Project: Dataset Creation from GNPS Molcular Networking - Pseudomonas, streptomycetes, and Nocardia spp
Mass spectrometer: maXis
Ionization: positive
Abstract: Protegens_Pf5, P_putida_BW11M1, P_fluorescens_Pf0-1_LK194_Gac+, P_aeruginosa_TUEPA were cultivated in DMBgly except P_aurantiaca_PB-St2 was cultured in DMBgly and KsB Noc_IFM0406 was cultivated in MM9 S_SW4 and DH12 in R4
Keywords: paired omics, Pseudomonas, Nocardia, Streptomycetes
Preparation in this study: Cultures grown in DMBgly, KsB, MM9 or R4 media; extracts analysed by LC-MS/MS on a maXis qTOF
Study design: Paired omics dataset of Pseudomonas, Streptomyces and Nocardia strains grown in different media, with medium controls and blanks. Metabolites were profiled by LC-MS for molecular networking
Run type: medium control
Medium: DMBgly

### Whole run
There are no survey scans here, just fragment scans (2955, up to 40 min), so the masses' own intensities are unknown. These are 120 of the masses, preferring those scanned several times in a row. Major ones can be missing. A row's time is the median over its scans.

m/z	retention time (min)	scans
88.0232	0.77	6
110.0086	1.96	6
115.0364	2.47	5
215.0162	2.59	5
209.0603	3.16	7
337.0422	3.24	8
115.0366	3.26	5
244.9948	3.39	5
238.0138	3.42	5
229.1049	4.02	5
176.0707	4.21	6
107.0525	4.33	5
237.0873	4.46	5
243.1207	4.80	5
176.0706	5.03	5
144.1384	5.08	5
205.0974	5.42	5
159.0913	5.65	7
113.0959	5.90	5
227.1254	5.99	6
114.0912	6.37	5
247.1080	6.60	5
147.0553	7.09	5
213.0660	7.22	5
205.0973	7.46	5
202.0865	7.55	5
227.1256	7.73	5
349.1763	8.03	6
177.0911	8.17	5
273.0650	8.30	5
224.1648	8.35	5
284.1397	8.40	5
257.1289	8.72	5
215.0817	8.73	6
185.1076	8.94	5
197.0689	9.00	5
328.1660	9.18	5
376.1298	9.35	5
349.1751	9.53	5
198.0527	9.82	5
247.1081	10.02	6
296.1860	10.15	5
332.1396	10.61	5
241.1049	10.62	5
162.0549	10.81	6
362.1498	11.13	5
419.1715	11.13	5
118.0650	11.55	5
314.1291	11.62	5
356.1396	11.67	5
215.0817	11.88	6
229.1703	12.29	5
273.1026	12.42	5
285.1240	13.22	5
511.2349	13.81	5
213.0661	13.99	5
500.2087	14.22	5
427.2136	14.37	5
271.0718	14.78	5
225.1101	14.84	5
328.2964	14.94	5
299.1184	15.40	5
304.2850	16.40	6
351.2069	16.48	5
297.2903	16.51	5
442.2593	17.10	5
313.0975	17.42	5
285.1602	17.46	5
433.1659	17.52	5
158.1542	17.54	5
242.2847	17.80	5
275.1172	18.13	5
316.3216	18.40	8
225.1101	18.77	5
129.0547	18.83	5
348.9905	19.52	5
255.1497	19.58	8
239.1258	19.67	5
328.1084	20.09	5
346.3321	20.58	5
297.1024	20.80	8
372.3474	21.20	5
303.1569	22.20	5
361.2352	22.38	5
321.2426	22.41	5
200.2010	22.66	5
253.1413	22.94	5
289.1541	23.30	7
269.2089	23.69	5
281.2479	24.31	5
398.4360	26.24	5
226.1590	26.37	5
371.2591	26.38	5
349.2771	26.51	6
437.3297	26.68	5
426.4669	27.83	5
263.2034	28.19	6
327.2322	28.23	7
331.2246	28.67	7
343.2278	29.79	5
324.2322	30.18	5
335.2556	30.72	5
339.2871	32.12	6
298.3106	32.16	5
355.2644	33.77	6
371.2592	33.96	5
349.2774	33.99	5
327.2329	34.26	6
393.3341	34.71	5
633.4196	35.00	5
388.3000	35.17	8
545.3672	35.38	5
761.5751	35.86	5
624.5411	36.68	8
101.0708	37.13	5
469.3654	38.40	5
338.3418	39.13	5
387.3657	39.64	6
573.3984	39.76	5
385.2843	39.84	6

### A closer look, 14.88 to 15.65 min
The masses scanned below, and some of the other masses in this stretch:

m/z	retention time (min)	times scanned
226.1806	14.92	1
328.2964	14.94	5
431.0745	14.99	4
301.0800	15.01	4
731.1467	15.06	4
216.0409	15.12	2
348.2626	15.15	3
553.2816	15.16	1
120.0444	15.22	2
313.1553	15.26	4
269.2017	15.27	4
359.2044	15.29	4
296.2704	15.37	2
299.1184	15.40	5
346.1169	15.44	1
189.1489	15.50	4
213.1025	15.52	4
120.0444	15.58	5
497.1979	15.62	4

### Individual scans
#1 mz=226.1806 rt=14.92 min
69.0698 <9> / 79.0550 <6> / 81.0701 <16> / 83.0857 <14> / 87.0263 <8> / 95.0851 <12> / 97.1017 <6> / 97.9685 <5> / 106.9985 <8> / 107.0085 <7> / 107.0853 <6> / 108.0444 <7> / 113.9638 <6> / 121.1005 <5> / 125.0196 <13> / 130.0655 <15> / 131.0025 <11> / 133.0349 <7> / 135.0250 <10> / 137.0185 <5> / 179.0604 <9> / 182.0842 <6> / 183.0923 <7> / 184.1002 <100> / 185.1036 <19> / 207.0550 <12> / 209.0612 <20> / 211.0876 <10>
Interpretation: By mass alone: 107.0853 C8H11+, 97.1017 C7H13+, 95.0851 C7H11+, 83.0857 C6H11+, 81.0701 C6H9+, 79.0550 C6H7+, 69.0698 C5H9+.

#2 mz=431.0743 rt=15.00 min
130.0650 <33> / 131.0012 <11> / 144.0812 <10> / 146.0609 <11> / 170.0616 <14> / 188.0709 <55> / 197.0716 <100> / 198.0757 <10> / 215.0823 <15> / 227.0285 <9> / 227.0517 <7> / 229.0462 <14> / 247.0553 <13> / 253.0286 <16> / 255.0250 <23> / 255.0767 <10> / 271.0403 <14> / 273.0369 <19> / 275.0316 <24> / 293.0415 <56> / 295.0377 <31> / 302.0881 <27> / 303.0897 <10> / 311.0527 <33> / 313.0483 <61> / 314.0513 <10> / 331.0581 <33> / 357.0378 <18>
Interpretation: Likely metal adduct ion.

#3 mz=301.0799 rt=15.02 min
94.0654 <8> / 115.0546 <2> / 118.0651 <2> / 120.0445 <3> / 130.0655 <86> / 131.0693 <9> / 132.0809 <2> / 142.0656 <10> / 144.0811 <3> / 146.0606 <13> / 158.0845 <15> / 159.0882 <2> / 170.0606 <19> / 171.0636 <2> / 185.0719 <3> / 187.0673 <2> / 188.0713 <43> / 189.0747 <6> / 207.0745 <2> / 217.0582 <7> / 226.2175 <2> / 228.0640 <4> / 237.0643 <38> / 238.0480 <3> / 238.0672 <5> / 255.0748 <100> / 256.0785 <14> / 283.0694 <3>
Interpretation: Tentatively O=C(O)C(Cc1c[nH]c2ccccc12)NC(=O)C(F)(F)F (C13H11F3N2O3, [M+H]+).
Structure candidates for C13H11F3N2O3 [M+H]+, most likely first:
- O=C(O)C(Cc1c[nH]c2ccccc12)NC(=O)C(F)(F)F 0.60
- something else 0.40
Peaks:
- m/z 255.0748 C12H10F3N2O+
- m/z 237.0643 C12H8F3N2+
- m/z 142.0656 C10H8N+
- m/z 130.0655 C9H8N+
- m/z 94.0654 C6H8N+

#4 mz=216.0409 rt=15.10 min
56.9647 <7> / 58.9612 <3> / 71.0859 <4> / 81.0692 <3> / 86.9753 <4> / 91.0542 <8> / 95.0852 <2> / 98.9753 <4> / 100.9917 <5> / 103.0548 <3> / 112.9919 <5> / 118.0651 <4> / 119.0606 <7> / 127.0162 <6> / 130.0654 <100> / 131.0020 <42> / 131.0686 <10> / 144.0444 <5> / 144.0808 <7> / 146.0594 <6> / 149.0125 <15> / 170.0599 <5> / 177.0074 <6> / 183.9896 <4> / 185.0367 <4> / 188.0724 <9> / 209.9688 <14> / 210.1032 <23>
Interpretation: By mass alone: 91.0542 C7H7+.

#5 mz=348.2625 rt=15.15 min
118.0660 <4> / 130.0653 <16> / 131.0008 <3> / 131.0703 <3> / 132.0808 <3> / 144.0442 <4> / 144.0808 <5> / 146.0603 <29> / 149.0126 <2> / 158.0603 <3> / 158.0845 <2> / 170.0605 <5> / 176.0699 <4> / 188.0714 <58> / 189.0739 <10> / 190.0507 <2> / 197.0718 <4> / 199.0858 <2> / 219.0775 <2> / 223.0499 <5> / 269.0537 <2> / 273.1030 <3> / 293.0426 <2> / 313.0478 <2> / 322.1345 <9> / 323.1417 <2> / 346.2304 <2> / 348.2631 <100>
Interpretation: Ion formula probably C18H35N3NaO2+. This ion alone may not settle the call.

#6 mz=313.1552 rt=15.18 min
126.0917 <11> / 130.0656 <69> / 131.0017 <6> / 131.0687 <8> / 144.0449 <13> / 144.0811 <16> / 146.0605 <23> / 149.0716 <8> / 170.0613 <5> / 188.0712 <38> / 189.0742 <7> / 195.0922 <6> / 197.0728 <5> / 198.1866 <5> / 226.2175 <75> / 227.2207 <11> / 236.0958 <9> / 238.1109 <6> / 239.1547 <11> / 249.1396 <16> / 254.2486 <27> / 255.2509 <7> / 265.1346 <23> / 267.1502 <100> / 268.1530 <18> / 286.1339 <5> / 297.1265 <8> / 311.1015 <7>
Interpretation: Ion C18H21N2O3+, likely [M+H]+ of C18H20N2O3; structure open.
Peaks:
- m/z 267.1502 C17H19N2O+
- m/z 265.1346 C17H17N2O+
- m/z 249.1396 C17H17N2+
- m/z 239.1547 C16H19N2+
- m/z 195.0922 C13H11N2+
- m/z 188.0712 C11H10NO2+
- m/z 170.0613 C11H8NO+
- m/z 149.0716 C8H9N2O+
- m/z 146.0605 C9H8NO+
- m/z 144.0811 C10H10N+
- m/z 144.0449 C9H6NO+
- m/z 130.0656 C9H8N+
- m/z 126.0917 C7H12NO+

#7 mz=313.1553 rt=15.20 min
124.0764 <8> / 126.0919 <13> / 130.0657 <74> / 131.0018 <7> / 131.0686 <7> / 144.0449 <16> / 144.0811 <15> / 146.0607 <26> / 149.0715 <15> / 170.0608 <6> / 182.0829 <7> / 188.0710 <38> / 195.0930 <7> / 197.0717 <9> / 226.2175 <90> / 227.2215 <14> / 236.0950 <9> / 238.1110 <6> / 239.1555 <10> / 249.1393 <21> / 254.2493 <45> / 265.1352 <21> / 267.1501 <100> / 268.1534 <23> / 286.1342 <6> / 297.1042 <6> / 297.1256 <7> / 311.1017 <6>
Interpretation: Ion C18H21N2O3+, likely [M+H]+ of C18H20N2O3; structure open.
Peaks:
- m/z 267.1501 C17H19N2O+
- m/z 265.1352 C17H17N2O+
- m/z 249.1393 C17H17N2+
- m/z 239.1555 C16H19N2+
- m/z 197.0717 C12H9N2O+
- m/z 195.0930 C13H11N2+
- m/z 188.0710 C11H10NO2+
- m/z 170.0608 C11H8NO+
- m/z 149.0715 C8H9N2O+
- m/z 146.0607 C9H8NO+
- m/z 144.0811 C10H10N+
- m/z 144.0449 C9H6NO+
- m/z 130.0657 C9H8N+
- m/z 126.0919 C7H12NO+
- m/z 124.0764 C7H10NO+

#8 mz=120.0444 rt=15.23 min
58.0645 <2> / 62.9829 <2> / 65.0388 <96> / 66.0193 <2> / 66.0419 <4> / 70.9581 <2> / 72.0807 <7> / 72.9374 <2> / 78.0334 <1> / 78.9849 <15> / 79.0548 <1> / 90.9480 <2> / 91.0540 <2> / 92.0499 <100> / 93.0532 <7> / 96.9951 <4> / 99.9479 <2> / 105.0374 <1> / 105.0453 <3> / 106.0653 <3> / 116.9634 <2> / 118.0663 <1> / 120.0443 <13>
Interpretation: Tentatively 2-Aminobenzoic acid, Nc1ccccc1C(=O)O (C7H7NO2, [M+H-H2O]+). A better scan would help confirm this.
Structure candidates for C7H7NO2 [M+H-H2O]+, most likely first:
- 2-Aminobenzoic acid, Nc1ccccc1C(=O)O 0.57
- something else 0.43
Peaks:
- m/z 120.0443 precursor
- m/z 92.0499 C6H6N+
- m/z 65.0388 C5H5+

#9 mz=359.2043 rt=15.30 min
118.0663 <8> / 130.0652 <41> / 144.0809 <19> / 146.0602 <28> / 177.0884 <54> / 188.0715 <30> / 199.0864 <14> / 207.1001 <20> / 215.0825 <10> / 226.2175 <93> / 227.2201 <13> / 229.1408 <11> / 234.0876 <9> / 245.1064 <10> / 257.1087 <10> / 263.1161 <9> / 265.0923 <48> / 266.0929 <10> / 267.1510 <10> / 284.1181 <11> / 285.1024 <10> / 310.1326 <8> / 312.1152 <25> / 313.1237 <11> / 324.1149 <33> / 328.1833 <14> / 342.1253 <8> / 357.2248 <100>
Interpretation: By mass alone: 144.0809 C10H10N+, 130.0652 C9H8N+. Possible markers: 130.0652 (indole methylene).

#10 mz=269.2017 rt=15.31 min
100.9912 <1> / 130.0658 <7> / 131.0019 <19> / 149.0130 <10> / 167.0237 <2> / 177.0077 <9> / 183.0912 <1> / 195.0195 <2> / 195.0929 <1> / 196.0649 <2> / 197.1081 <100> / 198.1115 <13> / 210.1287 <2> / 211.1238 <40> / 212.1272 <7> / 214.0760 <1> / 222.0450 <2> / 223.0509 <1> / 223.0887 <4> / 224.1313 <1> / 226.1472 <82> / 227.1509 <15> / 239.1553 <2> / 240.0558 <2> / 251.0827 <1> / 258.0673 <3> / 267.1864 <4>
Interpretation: Ion C18H25N2+, likely [M+H]+ of C18H24N2; structure open.
Structure candidates for C18H24N2 [M+H]+, most likely first:
- N-propyl-4-[4-(propylamino)phenyl]aniline, CCCNc1ccc(-c2ccc(NCCC)cc2)cc1 0.16
- 1-N-phenyl-4-N,4-N-dipropylbenzene-1,4-diamine, CCCN(CCC)c1ccc(Nc2ccccc2)cc1 0.05
- something else 0.79
Peaks:
- m/z 226.1472 C15H18N2+•
- m/z 211.1238 C14H15N2+
- m/z 197.1081 C13H13N2+
- m/z 130.0658 C9H8N+

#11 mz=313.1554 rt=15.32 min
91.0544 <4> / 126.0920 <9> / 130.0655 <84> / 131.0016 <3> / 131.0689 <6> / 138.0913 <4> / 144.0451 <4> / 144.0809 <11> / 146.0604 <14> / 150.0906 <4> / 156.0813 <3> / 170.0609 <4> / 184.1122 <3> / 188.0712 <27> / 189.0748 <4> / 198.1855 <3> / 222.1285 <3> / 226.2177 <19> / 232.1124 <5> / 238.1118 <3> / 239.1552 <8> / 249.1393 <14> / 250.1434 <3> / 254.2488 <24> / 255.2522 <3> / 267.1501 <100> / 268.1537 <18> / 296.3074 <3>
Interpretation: Ion C18H21N2O3+, likely [M+H]+ of C18H20N2O3; structure open.
Peaks:
- m/z 267.1501 C17H19N2O+
- m/z 249.1393 C17H17N2+
- m/z 239.1552 C16H19N2+
- m/z 232.1124 C17H14N+
- m/z 188.0712 C11H10NO2+
- m/z 170.0609 C11H8NO+
- m/z 146.0604 C9H8NO+
- m/z 144.0809 C10H10N+
- m/z 138.0913 C8H12NO+
- m/z 130.0655 C9H8N+
- m/z 126.0920 C7H12NO+

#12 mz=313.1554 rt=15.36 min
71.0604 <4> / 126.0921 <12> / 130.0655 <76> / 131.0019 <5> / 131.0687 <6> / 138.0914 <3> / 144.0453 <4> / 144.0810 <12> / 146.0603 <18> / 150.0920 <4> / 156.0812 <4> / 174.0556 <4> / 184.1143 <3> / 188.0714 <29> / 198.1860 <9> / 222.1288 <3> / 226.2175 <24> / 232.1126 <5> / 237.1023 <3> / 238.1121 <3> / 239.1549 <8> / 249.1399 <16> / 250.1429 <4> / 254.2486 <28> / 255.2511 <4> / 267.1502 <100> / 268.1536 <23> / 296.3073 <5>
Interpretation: Ion C18H21N2O3+, likely [M+H]+ of C18H20N2O3; structure open.
Peaks:
- m/z 267.1502 C17H19N2O+
- m/z 249.1399 C17H17N2+
- m/z 239.1549 C16H19N2+
- m/z 232.1126 C17H14N+
- m/z 188.0714 C11H10NO2+
- m/z 174.0556 C10H8NO2+
- m/z 150.0920 C9H12NO+
- m/z 146.0603 C9H8NO+
- m/z 144.0810 C10H10N+
- m/z 144.0453 C9H6NO+
- m/z 130.0655 C9H8N+
- m/z 126.0921 C7H12NO+

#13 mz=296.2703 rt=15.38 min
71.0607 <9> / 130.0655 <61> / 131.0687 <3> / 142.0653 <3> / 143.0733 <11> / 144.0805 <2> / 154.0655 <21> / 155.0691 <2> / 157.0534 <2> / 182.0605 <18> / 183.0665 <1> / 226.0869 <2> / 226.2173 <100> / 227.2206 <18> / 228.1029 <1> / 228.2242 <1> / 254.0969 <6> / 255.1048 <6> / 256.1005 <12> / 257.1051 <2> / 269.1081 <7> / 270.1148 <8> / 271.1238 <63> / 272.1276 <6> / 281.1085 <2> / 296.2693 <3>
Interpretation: By mass alone: 71.0607 C3H7N2+.

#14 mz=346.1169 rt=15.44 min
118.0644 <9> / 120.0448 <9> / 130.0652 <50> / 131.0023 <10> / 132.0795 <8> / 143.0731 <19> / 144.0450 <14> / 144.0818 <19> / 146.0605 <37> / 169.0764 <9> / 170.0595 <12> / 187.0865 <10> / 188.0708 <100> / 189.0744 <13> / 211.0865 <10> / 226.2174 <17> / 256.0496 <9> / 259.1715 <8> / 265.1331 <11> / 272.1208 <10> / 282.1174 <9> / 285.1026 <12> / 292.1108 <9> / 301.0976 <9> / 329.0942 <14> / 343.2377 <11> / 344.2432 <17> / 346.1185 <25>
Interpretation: By mass alone: 144.0818 C10H10N+, 130.0652 C9H8N+. Possible markers: 130.0652 (indole methylene).

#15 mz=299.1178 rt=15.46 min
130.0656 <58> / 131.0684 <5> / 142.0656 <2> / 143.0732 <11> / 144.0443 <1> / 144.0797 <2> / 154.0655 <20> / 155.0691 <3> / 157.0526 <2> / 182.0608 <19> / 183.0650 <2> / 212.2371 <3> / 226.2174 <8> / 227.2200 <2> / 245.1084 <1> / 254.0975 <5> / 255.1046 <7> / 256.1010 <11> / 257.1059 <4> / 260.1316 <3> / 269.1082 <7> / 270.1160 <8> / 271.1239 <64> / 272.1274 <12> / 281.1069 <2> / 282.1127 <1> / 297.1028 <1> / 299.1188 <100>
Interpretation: Ion C20H15N2O+, likely [M+H]+ of C20H14N2O; structure open.
Structure candidates for C20H14N2O [M+H]+, most likely first:
- O=C1Cc2c([nH]c3ccccc23)C=Cc2c1[nH]c1ccccc21 (in silico) 0.09
- O=C1C(=Cc2c[nH]c3ccccc23)Cc2c1[nH]c1ccccc21 (in silico) 0.03
- something else 0.88
Peaks:
- m/z 299.1188 precursor
- m/z 271.1239 C19H15N2+
- m/z 270.1160 C19H14N2+•
- m/z 269.1082 C19H13N2+
- m/z 256.1010 C18H12N2+•
- m/z 255.1046 C19H13N+•
- m/z 254.0975 C19H12N+
- m/z 182.0608 C12H8NO+
- m/z 154.0655 C11H8N+
- m/z 143.0732 C10H9N+•
- m/z 130.0656 C9H8N+

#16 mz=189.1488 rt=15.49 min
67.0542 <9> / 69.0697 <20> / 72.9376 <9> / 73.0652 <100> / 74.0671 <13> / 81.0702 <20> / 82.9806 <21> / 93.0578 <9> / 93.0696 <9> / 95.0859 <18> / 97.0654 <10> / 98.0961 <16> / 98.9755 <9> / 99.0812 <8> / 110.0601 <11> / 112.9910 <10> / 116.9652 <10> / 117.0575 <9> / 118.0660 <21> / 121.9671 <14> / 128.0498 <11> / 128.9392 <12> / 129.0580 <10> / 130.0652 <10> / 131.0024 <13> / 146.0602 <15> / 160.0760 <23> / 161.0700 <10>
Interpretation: Ion C10H21O3+, likely [M+H]+ of C10H20O3; structure open.

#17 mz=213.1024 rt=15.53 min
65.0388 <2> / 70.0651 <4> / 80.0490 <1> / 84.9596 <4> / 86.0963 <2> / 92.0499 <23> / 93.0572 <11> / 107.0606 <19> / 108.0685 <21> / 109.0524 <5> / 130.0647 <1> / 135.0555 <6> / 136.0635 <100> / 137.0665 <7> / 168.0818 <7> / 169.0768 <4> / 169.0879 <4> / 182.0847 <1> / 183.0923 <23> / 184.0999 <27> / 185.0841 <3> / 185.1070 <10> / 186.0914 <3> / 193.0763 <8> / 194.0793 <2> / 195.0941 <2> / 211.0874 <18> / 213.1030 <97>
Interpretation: Tentatively N-(4-anilinophenyl)formamide, O=CNc1ccc(Nc2ccccc2)cc1 (C13H12N2O, [M+H]+).
Structure candidates for C13H12N2O [M+H]+, most likely first:
- N-(4-anilinophenyl)formamide, O=CNc1ccc(Nc2ccccc2)cc1 0.60
- something else 0.40
Peaks:
- m/z 213.1030 precursor
- m/z 185.1070 C12H13N2+
- m/z 184.0999 C12H12N2+•
- m/z 183.0923 C12H11N2+
- m/z 168.0818 C12H10N+
- m/z 136.0635 C7H8N2O+•
- m/z 135.0555 C7H7N2O+
- m/z 108.0685 C6H8N2+•
- m/z 107.0606 C6H7N2+
- m/z 93.0572 C6H7N+•
- m/z 92.0499 C6H6N+

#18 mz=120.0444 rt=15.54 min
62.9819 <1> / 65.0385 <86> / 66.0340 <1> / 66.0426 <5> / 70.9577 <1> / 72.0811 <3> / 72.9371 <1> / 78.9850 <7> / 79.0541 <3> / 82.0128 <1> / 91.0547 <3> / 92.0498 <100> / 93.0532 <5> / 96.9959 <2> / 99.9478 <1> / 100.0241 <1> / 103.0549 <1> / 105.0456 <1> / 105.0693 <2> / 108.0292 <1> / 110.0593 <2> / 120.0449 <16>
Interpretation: Tentatively 2-Aminobenzoic acid, Nc1ccccc1C(=O)O (C7H7NO2, [M+H-H2O]+). A better scan would help confirm this.
Structure candidates for C7H7NO2 [M+H-H2O]+, most likely first:
- 2-Aminobenzoic acid, Nc1ccccc1C(=O)O 0.57
- something else 0.43
Peaks:
- m/z 120.0449 precursor
- m/z 92.0498 C6H6N+
- m/z 65.0385 C5H5+

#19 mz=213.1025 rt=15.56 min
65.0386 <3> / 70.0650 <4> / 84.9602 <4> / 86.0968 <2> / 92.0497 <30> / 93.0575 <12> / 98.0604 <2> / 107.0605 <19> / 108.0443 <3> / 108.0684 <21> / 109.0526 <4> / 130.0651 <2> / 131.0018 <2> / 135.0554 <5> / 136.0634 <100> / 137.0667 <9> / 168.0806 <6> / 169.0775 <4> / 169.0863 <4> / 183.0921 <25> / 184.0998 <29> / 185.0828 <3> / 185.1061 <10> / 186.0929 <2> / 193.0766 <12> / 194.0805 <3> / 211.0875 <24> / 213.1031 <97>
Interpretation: Tentatively N-(4-anilinophenyl)formamide, O=CNc1ccc(Nc2ccccc2)cc1 (C13H12N2O, [M+H]+).
Structure candidates for C13H12N2O [M+H]+, most likely first:
- N-(4-anilinophenyl)formamide, O=CNc1ccc(Nc2ccccc2)cc1 0.60
- something else 0.40
Peaks:
- m/z 213.1031 precursor
- m/z 184.0998 C12H12N2+•
- m/z 183.0921 C12H11N2+
- m/z 168.0806 C12H10N+
- m/z 136.0634 C7H8N2O+•
- m/z 135.0554 C7H7N2O+
- m/z 108.0684 C6H8N2+•
- m/z 107.0605 C6H7N2+
- m/z 93.0575 C6H7N+•
- m/z 92.0497 C6H6N+

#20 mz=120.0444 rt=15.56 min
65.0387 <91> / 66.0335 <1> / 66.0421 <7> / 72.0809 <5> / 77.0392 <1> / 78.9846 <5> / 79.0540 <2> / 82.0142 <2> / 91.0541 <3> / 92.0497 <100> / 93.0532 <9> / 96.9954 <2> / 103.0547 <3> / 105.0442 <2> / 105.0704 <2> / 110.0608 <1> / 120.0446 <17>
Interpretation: Likely 2-Aminobenzoic acid, Nc1ccccc1C(=O)O or a close isomer (C7H7NO2, [M+H-H2O]+).
Structure candidates for C7H7NO2 [M+H-H2O]+, most likely first:
- 2-Aminobenzoic acid, Nc1ccccc1C(=O)O 0.47
- something else 0.53
Peaks:
- m/z 120.0446 precursor
- m/z 92.0497 C6H6N+
- m/z 65.0387 C5H5+

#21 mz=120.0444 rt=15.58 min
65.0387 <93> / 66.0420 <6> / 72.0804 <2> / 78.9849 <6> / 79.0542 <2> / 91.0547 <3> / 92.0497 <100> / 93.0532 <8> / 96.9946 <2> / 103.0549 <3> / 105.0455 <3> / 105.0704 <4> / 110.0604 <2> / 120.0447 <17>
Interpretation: Tentatively 2-Aminobenzoic acid, Nc1ccccc1C(=O)O (C7H7NO2, [M+H-H2O]+). A better scan would help confirm this.
Structure candidates for C7H7NO2 [M+H-H2O]+, most likely first:
- 2-Aminobenzoic acid, Nc1ccccc1C(=O)O 0.57
- something else 0.43
Peaks:
- m/z 120.0447 precursor
- m/z 92.0497 C6H6N+
- m/z 65.0387 C5H5+

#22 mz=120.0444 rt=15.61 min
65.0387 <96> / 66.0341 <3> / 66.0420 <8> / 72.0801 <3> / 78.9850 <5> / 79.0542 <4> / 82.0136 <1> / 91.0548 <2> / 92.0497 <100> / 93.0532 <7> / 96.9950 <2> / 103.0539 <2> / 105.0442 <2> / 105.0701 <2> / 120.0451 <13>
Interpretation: Likely 2-Aminobenzoic acid, Nc1ccccc1C(=O)O or a close isomer (C7H7NO2, [M+H-H2O]+).
Structure candidates for C7H7NO2 [M+H-H2O]+, most likely first:
- 2-Aminobenzoic acid, Nc1ccccc1C(=O)O 0.47
- something else 0.53
Peaks:
- m/z 120.0451 precursor
- m/z 92.0497 C6H6N+
- m/z 65.0387 C5H5+

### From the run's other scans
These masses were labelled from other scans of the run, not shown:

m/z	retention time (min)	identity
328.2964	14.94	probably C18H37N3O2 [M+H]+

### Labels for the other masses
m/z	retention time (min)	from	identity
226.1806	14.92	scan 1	unknown
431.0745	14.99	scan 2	probably a metal adduct ion
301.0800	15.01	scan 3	tentatively O=C(O)C(Cc1c[nH]c2ccccc12)NC(=O)C(F)(F)F, C13H11F3N2O3 [M+H]+
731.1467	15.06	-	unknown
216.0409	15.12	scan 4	unknown
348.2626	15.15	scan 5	tentatively C18H35N3NaO2+
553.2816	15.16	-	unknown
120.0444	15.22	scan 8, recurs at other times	tentatively 2-Aminobenzoic acid, C7H7NO2 [M+H-H2O]+ (perhaps background, or a peak's tail)
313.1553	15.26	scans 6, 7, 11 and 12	probably C18H20N2O3 [M+H]+
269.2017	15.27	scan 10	probably C18H24N2 [M+H]+
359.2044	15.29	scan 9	unknown
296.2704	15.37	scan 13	unknown
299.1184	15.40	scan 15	probably C20H14N2O [M+H]+
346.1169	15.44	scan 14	unknown
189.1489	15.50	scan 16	probably C10H20O3 [M+H]+
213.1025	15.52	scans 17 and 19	tentatively N-(4-anilinophenyl)formamide, C13H12N2O [M+H]+, usually a lab contaminant
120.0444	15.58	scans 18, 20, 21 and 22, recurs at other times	likely 2-Aminobenzoic acid or an isomer, C7H7NO2 [M+H-H2O]+ (perhaps background, or a peak's tail)
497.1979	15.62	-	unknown